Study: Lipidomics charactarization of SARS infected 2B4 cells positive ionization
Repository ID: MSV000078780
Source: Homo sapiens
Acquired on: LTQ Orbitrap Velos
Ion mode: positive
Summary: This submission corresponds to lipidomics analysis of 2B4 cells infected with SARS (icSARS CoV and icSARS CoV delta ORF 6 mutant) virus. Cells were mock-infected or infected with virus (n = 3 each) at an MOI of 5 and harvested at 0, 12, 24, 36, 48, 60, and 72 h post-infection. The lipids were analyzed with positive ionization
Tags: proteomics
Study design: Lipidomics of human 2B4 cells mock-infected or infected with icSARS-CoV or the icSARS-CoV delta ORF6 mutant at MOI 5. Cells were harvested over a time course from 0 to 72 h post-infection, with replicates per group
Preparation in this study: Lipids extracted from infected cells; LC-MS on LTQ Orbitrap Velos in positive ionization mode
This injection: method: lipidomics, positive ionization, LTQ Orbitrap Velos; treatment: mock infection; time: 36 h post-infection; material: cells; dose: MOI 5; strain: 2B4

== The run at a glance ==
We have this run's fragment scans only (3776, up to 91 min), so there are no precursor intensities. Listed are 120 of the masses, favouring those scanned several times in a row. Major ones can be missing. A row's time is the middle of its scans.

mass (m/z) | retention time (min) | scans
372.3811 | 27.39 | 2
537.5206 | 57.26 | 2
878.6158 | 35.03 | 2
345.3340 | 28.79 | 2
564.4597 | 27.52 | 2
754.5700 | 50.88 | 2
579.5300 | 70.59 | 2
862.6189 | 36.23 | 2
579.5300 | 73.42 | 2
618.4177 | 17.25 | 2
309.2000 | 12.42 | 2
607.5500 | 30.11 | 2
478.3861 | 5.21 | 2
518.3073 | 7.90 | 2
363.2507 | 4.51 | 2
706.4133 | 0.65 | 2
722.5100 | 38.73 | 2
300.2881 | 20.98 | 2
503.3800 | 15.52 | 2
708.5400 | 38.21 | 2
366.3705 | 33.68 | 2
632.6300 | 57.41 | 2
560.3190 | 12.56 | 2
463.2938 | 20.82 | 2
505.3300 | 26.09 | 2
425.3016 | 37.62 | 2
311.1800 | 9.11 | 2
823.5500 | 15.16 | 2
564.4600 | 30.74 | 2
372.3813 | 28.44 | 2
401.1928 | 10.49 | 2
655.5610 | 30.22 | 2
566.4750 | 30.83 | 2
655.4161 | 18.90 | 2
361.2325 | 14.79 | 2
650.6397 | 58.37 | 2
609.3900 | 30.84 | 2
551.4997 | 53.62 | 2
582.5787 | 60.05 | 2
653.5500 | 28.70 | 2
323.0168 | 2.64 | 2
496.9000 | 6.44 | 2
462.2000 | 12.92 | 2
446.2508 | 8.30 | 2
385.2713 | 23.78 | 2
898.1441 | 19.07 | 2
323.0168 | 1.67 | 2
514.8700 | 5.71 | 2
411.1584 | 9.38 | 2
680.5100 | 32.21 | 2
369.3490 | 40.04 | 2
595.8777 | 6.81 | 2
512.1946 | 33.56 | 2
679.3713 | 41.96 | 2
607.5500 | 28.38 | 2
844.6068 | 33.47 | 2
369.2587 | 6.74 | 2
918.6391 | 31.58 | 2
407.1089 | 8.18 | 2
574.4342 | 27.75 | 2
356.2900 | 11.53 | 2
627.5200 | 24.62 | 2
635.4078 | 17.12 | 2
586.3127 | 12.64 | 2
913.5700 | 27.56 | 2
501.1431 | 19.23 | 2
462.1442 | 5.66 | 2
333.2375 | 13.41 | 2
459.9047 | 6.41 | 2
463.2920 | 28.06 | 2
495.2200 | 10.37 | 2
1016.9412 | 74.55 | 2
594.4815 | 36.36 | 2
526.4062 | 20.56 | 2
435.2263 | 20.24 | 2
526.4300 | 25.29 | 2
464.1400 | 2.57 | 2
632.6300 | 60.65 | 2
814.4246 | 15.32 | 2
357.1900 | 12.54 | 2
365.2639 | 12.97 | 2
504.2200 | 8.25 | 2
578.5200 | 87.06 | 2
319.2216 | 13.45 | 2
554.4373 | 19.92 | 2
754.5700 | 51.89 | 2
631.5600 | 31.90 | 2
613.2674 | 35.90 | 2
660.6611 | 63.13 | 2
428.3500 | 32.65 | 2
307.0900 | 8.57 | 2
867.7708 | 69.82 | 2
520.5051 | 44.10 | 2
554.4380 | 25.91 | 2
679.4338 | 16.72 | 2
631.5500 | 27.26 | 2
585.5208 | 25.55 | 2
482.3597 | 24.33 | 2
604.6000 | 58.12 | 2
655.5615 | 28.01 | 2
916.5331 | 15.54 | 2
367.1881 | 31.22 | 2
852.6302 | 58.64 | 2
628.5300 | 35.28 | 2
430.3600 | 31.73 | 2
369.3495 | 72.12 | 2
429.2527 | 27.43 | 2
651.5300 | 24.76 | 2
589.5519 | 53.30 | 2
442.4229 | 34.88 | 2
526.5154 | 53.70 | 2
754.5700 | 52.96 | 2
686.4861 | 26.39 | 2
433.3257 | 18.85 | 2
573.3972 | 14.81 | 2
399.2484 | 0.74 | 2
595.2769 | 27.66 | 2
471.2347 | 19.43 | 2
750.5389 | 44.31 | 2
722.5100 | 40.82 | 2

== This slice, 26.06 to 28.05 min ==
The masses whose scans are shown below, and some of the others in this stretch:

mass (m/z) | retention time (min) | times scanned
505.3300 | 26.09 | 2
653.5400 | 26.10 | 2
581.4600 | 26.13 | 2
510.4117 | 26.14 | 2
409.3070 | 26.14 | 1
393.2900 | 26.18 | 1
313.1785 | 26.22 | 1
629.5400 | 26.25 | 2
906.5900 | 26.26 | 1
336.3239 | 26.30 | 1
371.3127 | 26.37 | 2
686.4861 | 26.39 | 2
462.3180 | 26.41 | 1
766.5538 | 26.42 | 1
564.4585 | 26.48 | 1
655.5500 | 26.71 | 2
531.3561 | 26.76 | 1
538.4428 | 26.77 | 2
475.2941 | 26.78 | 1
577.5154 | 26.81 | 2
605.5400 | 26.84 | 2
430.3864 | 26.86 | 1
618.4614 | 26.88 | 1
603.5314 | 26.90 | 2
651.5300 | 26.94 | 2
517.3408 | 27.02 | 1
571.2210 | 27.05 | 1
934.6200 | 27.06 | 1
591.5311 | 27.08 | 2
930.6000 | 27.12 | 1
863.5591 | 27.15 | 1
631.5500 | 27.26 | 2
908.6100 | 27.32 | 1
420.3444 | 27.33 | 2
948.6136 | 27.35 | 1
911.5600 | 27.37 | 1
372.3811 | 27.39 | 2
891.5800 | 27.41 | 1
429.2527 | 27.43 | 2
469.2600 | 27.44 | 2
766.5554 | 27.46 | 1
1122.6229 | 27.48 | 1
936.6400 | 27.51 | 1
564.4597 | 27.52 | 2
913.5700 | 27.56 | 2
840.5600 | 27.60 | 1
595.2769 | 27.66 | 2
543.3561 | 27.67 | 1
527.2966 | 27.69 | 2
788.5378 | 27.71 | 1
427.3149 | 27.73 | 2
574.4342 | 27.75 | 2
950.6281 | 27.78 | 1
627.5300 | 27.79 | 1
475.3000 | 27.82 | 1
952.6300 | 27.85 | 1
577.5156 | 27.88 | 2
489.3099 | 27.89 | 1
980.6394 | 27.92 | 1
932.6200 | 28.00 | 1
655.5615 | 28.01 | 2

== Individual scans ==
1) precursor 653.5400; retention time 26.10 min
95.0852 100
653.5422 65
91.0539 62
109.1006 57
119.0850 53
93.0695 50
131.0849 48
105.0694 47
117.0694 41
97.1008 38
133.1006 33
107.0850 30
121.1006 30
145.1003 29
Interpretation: Ranked ion formulas (unconfirmed): C38H73N2O6+, score 0.08. By mass alone: 145.1003 C11H13+, 133.1006 C10H13+, 131.0849 C10H11+, 121.1006 C9H13+, 119.0850 C9H11+, 117.0694 C9H9+, 109.1006 C8H13+, 107.0850 C8H11+, 105.0694 C8H9+, 97.1008 C7H13+, 95.0852 C7H11+, 93.0695 C7H9+, 91.0539 C7H7+. Commonly read as 91.0539 (benzyl or tropylium), though other structures fit.

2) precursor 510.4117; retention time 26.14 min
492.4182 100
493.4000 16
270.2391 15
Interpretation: Ion formula probably C30H56NO5+. A better scan would help confirm this. Some main peaks are unassigned, so the spectrum may be mixed.

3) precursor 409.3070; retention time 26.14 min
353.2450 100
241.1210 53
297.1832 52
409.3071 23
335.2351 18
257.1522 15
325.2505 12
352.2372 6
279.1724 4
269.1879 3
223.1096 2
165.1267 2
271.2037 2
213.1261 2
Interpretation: Ion C28H41O2+, likely [M+H]+ of C28H40O2; structure open.
Candidates for C28H40O2 [M+H]+, with the chance of each:
- CC(C)(C)C1=CC(=C2C=C(C(C)(C)C)C(=O)C(C(C)(C)C)=C2)C=C(C(C)(C)C)C1=O, p=0.37
- CCC(C)C1=CC(=C2C=C(C(C)CC)C(=O)C(C(C)CC)=C2)C=C(C(C)CC)C1=O, p=0.08
- CCCCC1=CC(=C2C=C(CCCC)C(=O)C(CCCC)=C2)C=C(CCCC)C1=O, p=0.04
- CC(C)(C)C1=CC(=C2C=C(C(C)(C)C)C=C(C(C)(C)C)C2=O)C(=O)C(C(C)(C)C)=C1, p=0.03
- something else, p=0.48
Annotated peaks:
- 241.1210: C16H17O2+ (loss of C12H24)
- 257.1522: C17H21O2+ (loss of C11H20)
- 279.1724: C20H23O+ (loss of C8H18O)
- 297.1832: C20H25O2+ (loss of C8H16)
- 325.2505: C23H33O+ (loss of C5H8O)
- 335.2351: C24H31O+ (loss of C4H10O)
- 353.2450: C24H33O2+ (loss of C4H8)
- 409.3071: precursor

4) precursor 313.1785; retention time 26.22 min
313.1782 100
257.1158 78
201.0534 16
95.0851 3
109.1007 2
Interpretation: Ion C20H25O3+, likely [M+H]+ of C20H24O3; structure open.
Candidates for C20H24O3 [M+H]+, with the chance of each:
- 7-hydroxy-2-methyl-6,8-bis(3-methylbut-2-enyl)chromen-4-one, CC(C)=CCc1cc2c(=O)cc(C)oc2c(CC=C(C)C)c1O, p=0.20
- CC(C)=CCc1cc2c(=O)c(C)coc2c(CC=C(C)C)c1O (in silico), p=0.05
- something else, p=0.75
Annotated peaks:
- 201.0534: C12H9O3+ (loss of C8H16)
- 257.1158: C16H17O3+ (loss of C4H8)
- 313.1782: precursor

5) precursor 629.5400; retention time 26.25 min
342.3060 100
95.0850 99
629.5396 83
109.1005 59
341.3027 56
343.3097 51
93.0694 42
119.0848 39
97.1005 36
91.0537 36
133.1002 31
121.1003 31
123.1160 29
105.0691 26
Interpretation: By mass alone: 133.1002 C10H13+, 123.1160 C9H15+, 121.1003 C9H13+, 119.0848 C9H11+, 109.1005 C8H13+, 105.0691 C8H9+, 97.1005 C7H13+, 95.0850 C7H11+, 93.0694 C7H9+, 91.0537 C7H7+. Commonly read as 91.0537 (benzyl or tropylium), though other structures fit.

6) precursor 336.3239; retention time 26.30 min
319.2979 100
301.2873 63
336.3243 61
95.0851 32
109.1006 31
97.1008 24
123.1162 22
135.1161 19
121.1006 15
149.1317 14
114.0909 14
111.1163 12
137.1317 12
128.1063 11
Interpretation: Tentatively the lipid FA 22:2 amide (C22H41NO, [M+H]+).
Annotated peaks:
- 95.0851: C7H11+
- 97.1008: C7H13+
- 109.1006: C8H13+
- 111.1163: C8H15+
- 114.0909: C6H12NO+
- 121.1006: C9H13+
- 123.1162: C9H15+
- 128.1063: C7H14NO+
- 135.1161: C10H15+
- 137.1317: C10H17+ (loss of C12H25NO)
- 149.1317: C11H17+ (loss of C11H25NO)
- 301.2873: C22H37+ (loss of H2O + NH3)
- 319.2979: C22H39O+ (loss of NH3)
- 336.3243: precursor

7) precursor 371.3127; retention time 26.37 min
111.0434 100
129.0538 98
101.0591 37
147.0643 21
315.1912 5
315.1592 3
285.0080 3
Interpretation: Likely Di(2-ethylhexyl) adipate, CCCCC(CC)COC(=O)CCCCC(=O)OCC(CC)CCCC (C22H42O4, [M+H]+).
Candidates for C22H42O4 [M+H]+, with the chance of each:
- Di(2-ethylhexyl) adipate, CCCCC(CC)COC(=O)CCCCC(=O)OCC(CC)CCCC, p=0.76
- Dioctyl adipate, CCCCCCCCOC(=O)CCCCC(=O)OCCCCCCCC, p=0.07
- something else, p=0.17
Annotated peaks:
- 101.0591: C5H9O2+
- 111.0434: C6H7O2+
- 129.0538: C6H9O3+
- 147.0643: C6H11O4+

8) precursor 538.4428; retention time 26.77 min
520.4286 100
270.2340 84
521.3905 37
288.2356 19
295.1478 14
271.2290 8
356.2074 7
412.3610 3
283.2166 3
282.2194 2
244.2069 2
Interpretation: Ion formula probably C32H60NO5+. A better scan would help confirm this.

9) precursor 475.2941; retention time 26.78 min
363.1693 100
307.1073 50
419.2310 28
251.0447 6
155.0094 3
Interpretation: Ion C28H44O4P+, likely [M+H]+ of C28H43O4P; structure open. Likely class: Organic phosphoric acids and derivatives.
Candidates for C28H43O4P [M+H]+, with the chance of each:
- bis(2,4-ditert-butylphenyl) hydrogen phosphate, CC(C)(C)c1ccc(OP(=O)(O)Oc2ccc(C(C)(C)C)cc2C(C)(C)C)c(C(C)(C)C)c1, p=0.35
- something else, p=0.65
Annotated peaks:
- 251.0447: C12H12O4P+
- 307.1073: C16H20O4P+ (loss of C12H24)
- 363.1693: C20H28O4P+ (loss of C8H16)
- 419.2310: C24H36O4P+ (loss of C4H8)

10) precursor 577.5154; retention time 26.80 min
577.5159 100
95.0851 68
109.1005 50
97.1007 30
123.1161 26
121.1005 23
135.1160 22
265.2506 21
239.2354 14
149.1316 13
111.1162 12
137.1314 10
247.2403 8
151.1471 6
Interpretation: Composition C37H69O4+; not identified further. Likely class: Glycerolipids.
Annotated peaks:
- 95.0851: C7H11+
- 97.1007: C7H13+
- 109.1005: C8H13+
- 111.1162: C8H15+
- 121.1005: C9H13+
- 123.1161: C9H15+
- 135.1160: C10H15+
- 137.1314: C10H17+
- 149.1316: C11H17+
- 151.1471: C11H19+
- 239.2354: C16H31O+
- 247.2403: C18H31+
- 265.2506: C18H33O+
- 577.5159: precursor

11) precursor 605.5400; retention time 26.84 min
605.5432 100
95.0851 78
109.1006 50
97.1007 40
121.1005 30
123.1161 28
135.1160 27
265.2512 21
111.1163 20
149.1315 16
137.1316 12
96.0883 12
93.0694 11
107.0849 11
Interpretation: By mass alone: 149.1315 C11H17+, 137.1316 C10H17+, 135.1160 C10H15+, 123.1161 C9H15+, 121.1005 C9H13+, 111.1163 C8H15+, 109.1006 C8H13+, 107.0849 C8H11+, 97.1007 C7H13+, 95.0851 C7H11+, 93.0694 C7H9+.

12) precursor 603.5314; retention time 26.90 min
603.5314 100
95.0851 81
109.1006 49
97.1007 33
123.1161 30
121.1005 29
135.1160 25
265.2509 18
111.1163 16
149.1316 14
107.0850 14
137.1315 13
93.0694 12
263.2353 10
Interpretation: Ion C39H71O4+, likely [M+H-H2O]+ of C39H72O5; structure open. Likely class: Glycerolipids.
Annotated peaks:
- 93.0694: C7H9+
- 95.0851: C7H11+
- 97.1007: C7H13+
- 107.0850: C8H11+
- 109.1006: C8H13+
- 111.1163: C8H15+
- 121.1005: C9H13+
- 123.1161: C9H15+
- 135.1160: C10H15+
- 137.1315: C10H17+
- 149.1316: C11H17+
- 263.2353: C18H31O+
- 265.2509: C18H33O+
- 603.5314: precursor

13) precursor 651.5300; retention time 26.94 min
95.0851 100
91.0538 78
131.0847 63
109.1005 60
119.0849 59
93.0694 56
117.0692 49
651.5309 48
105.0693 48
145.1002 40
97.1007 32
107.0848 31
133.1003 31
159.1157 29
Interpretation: Ion C43H71O4+, likely [M+H-H2O]+ of C43H72O5; structure open. Likely class: Glycerolipids.
Annotated peaks:
- 91.0538: C7H7+
- 93.0694: C7H9+
- 95.0851: C7H11+
- 97.1007: C7H13+
- 105.0693: C8H9+
- 107.0848: C8H11+
- 109.1005: C8H13+
- 117.0692: C9H9+
- 119.0849: C9H11+
- 131.0847: C10H11+
- 133.1003: C10H13+
- 145.1002: C11H13+
- 159.1157: C12H15+
- 651.5309: precursor

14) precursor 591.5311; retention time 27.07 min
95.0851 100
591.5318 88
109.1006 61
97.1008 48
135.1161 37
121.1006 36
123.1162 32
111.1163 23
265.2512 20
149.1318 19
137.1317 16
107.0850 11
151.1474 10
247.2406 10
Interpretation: Composition C38H71O4+; not identified further. Likely class: Glycerolipids.
Annotated peaks:
- 95.0851: C7H11+
- 97.1008: C7H13+
- 107.0850: C8H11+
- 109.1006: C8H13+
- 111.1163: C8H15+
- 121.1006: C9H13+
- 123.1162: C9H15+
- 135.1161: C10H15+
- 137.1317: C10H17+
- 149.1318: C11H17+
- 151.1474: C11H19+
- 247.2406: C18H31+
- 265.2512: C18H33O+
- 591.5318: precursor

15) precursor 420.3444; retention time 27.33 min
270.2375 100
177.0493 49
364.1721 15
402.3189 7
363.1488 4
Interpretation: Ion formula probably C26H46NO3+. A better scan would help confirm this. Some main peaks are unassigned, so the spectrum may be mixed.

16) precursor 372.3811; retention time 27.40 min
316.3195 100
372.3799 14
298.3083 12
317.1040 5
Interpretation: Composition C23H50NO2+; not identified further. Likely class: Organooxygen compounds.
Annotated peaks:
- 298.3083: C19H40NO+ (loss of C4H10O)
- 316.3195: C19H42NO2+ (loss of C4H8)
- 372.3799: precursor

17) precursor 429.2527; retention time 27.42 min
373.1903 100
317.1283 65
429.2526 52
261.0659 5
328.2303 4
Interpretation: Ranked ion formulas (unconfirmed): C16H37N4O9+, score 0.30. Precursor loses C4H8 to 373.1903.

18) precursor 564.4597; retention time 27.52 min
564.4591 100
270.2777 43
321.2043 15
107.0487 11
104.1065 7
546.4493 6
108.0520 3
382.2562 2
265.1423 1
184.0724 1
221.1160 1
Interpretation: Formula C34H61NO5 ([M+H]+), rings plus double bonds: 5. No structure assigned.
Annotated peaks:
- 104.1065: C5H14NO+
- 107.0487: C7H7O+
- 270.2777: C17H36NO+
- 321.2043: C19H29O4+
- 382.2562: C21H36NO5+ (loss of C13H26)
- 546.4493: C34H60NO4+ (loss of H2O)
- 564.4591: precursor

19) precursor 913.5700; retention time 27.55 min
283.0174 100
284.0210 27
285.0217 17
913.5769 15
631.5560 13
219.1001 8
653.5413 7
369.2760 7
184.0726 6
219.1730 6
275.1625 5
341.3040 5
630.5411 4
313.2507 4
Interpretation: Ion C47H87NaO13P+, likely [M+Na]+ of C47H87O13P; structure open. Likely class: Glycerophospholipids.
Annotated peaks:
- 219.1001: C13H15O3+
- 219.1730: C15H23O+
- 275.1625: C17H23O3+
- 283.0174: C6H13NaO9P+
- 341.3040: C21H41O3+
- 369.2760: C25H37O2+
- 913.5769: precursor

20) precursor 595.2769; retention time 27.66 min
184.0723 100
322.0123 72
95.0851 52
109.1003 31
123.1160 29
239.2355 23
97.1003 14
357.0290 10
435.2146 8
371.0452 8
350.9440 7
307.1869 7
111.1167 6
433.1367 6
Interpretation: Ranked ion formulas (unconfirmed): C36H39N2O6+, score 0.29. By mass alone: 123.1160 C9H15+, 111.1167 C8H15+, 109.1003 C8H13+, 97.1003 C7H13+, 95.0851 C7H11+.

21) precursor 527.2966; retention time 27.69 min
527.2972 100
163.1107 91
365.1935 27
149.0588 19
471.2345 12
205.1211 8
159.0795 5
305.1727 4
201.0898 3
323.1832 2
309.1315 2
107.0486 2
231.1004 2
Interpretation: Ion formula probably C31H43O7+.
Annotated peaks:
- 149.0588: C9H9O2+
- 159.0795: C11H11O+
- 163.1107: C11H15O+
- 205.1211: C13H17O2+
- 305.1727: C18H25O4+
- 365.1935: C20H29O6+ (loss of C11H14O)
- 471.2345: C27H35O7+ (loss of C4H8)
- 527.2972: precursor

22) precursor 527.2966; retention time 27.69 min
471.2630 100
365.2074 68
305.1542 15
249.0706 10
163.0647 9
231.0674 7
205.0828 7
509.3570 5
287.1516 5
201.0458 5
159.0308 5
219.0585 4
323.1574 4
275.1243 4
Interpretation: Ion formula probably C31H43O7+. A better scan would help confirm this. Some main peaks are unassigned, so the spectrum may be mixed.

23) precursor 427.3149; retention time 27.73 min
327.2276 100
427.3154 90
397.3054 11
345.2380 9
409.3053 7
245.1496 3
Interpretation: Ranked ion formulas (unconfirmed): C26H44NaO3+, score 0.63. If right, neutral C26H44O3, [M+Na]+. If C26H44NaO3+: fragments: 409.3053 C26H42NaO2+, 397.3054 C25H42NaO2+, 345.2380 C20H34NaO3+, 327.2276 C20H32NaO2+. Precursor loses CH2O to 397.3054.

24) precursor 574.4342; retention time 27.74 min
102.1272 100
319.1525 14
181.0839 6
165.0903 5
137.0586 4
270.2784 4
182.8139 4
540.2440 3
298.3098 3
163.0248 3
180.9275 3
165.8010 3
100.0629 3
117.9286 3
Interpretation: By mass alone: 165.0903 C10H13O2+, 102.1272 C6H16N+.

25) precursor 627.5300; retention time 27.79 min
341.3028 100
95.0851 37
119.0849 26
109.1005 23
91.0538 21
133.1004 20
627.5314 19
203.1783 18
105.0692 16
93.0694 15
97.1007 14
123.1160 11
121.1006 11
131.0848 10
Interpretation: Ion C41H71O4+, likely [M+H-H2O]+ of C41H72O5; structure open.
Annotated peaks:
- 91.0538: C7H7+
- 93.0694: C7H9+
- 95.0851: C7H11+
- 97.1007: C7H13+
- 105.0692: C8H9+
- 109.1005: C8H13+
- 119.0849: C9H11+
- 121.1006: C9H13+
- 123.1160: C9H15+
- 131.0848: C10H11+
- 133.1004: C10H13+
- 203.1783: C15H23+
- 341.3028: C21H41O3+
- 627.5314: precursor

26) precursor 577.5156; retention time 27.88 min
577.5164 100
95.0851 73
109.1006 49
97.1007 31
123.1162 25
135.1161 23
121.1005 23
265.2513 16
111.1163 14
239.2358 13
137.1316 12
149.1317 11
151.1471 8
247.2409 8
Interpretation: Composition C37H69O4+; not identified further. Likely class: Glycerolipids.
Annotated peaks:
- 95.0851: C7H11+
- 97.1007: C7H13+
- 109.1006: C8H13+
- 111.1163: C8H15+
- 121.1005: C9H13+
- 123.1162: C9H15+
- 135.1161: C10H15+
- 137.1316: C10H17+
- 149.1317: C11H17+
- 151.1471: C11H19+
- 239.2358: C16H31O+
- 247.2409: C18H31+
- 265.2513: C18H33O+
- 577.5164: precursor

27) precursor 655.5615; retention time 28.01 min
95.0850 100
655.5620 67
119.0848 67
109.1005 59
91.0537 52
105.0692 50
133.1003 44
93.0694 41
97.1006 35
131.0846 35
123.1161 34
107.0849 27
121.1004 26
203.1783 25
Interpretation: Ion C43H75O4+, likely [M+H-H2O]+ of C43H76O5; structure open. Likely class: Glycerolipids.
Annotated peaks:
- 91.0537: C7H7+
- 93.0694: C7H9+
- 95.0850: C7H11+
- 97.1006: C7H13+
- 105.0692: C8H9+
- 107.0849: C8H11+
- 109.1005: C8H13+
- 119.0848: C9H11+
- 121.1004: C9H13+
- 123.1161: C9H15+
- 131.0846: C10H11+
- 133.1003: C10H13+
- 203.1783: C15H23+
- 655.5620: precursor

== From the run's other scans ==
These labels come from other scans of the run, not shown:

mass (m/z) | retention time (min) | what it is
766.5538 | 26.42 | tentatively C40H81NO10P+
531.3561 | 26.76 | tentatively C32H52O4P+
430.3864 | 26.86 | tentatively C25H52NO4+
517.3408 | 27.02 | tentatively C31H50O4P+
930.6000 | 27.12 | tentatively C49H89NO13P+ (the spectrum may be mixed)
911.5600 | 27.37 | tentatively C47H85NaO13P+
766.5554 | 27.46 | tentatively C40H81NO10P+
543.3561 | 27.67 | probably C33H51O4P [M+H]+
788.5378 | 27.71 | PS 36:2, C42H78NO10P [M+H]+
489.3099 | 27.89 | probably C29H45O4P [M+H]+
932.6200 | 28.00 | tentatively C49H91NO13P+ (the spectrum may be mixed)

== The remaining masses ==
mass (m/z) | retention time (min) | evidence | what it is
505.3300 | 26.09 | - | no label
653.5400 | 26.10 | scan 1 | no label
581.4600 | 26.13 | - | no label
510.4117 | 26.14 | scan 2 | tentatively C30H56NO5+ (the spectrum may be mixed)
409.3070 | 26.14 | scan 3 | probably C28H40O2 [M+H]+
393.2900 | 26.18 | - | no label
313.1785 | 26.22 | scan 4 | probably C20H24O3 [M+H]+
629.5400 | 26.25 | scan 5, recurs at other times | no label (perhaps background, or a peak's tail)
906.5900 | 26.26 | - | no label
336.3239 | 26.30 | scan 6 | tentatively FA 22:2 amide, C22H41NO [M+H]+, usually a lab contaminant
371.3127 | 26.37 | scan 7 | likely Di(2-ethylhexyl) adipate, C22H42O4 [M+H]+, usually a lab contaminant
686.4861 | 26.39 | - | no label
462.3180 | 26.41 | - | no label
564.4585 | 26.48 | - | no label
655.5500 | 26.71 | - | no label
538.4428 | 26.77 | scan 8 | tentatively C32H60NO5+
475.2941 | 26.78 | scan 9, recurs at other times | probably C28H43O4P [M+H]+ (perhaps background, or a peak's tail)
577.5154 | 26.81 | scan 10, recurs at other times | C37H69O4+ (perhaps background, or a peak's tail)
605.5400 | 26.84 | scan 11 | no label
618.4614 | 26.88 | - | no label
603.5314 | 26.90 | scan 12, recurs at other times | probably C39H72O5 [M+H-H2O]+ (perhaps background, or a peak's tail)
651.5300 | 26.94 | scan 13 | probably C43H72O5 [M+H-H2O]+
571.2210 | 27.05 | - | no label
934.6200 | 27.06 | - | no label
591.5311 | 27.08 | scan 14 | C38H71O4+
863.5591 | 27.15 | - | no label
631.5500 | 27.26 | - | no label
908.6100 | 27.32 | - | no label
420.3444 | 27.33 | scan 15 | tentatively C26H46NO3+ (the spectrum may be mixed)
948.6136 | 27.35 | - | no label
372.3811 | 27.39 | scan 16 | C23H50NO2+
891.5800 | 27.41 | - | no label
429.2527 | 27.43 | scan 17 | no label
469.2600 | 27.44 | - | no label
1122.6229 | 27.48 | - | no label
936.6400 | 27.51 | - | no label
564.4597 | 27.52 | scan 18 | probably C34H61NO5 [M+H]+
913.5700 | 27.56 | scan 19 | probably C47H87O13P [M+Na]+
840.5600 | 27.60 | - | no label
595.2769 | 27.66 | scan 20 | no label
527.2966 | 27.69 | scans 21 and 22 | tentatively C31H43O7+
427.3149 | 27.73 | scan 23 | no label
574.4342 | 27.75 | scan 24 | no label
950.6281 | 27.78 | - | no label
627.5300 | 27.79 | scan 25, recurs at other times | probably C41H72O5 [M+H-H2O]+ (perhaps background, or a peak's tail)
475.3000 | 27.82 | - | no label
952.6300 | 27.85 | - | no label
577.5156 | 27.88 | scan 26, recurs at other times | C37H69O4+ (perhaps background, or a peak's tail)
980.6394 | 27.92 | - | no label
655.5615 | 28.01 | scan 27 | probably C43H76O5 [M+H-H2O]+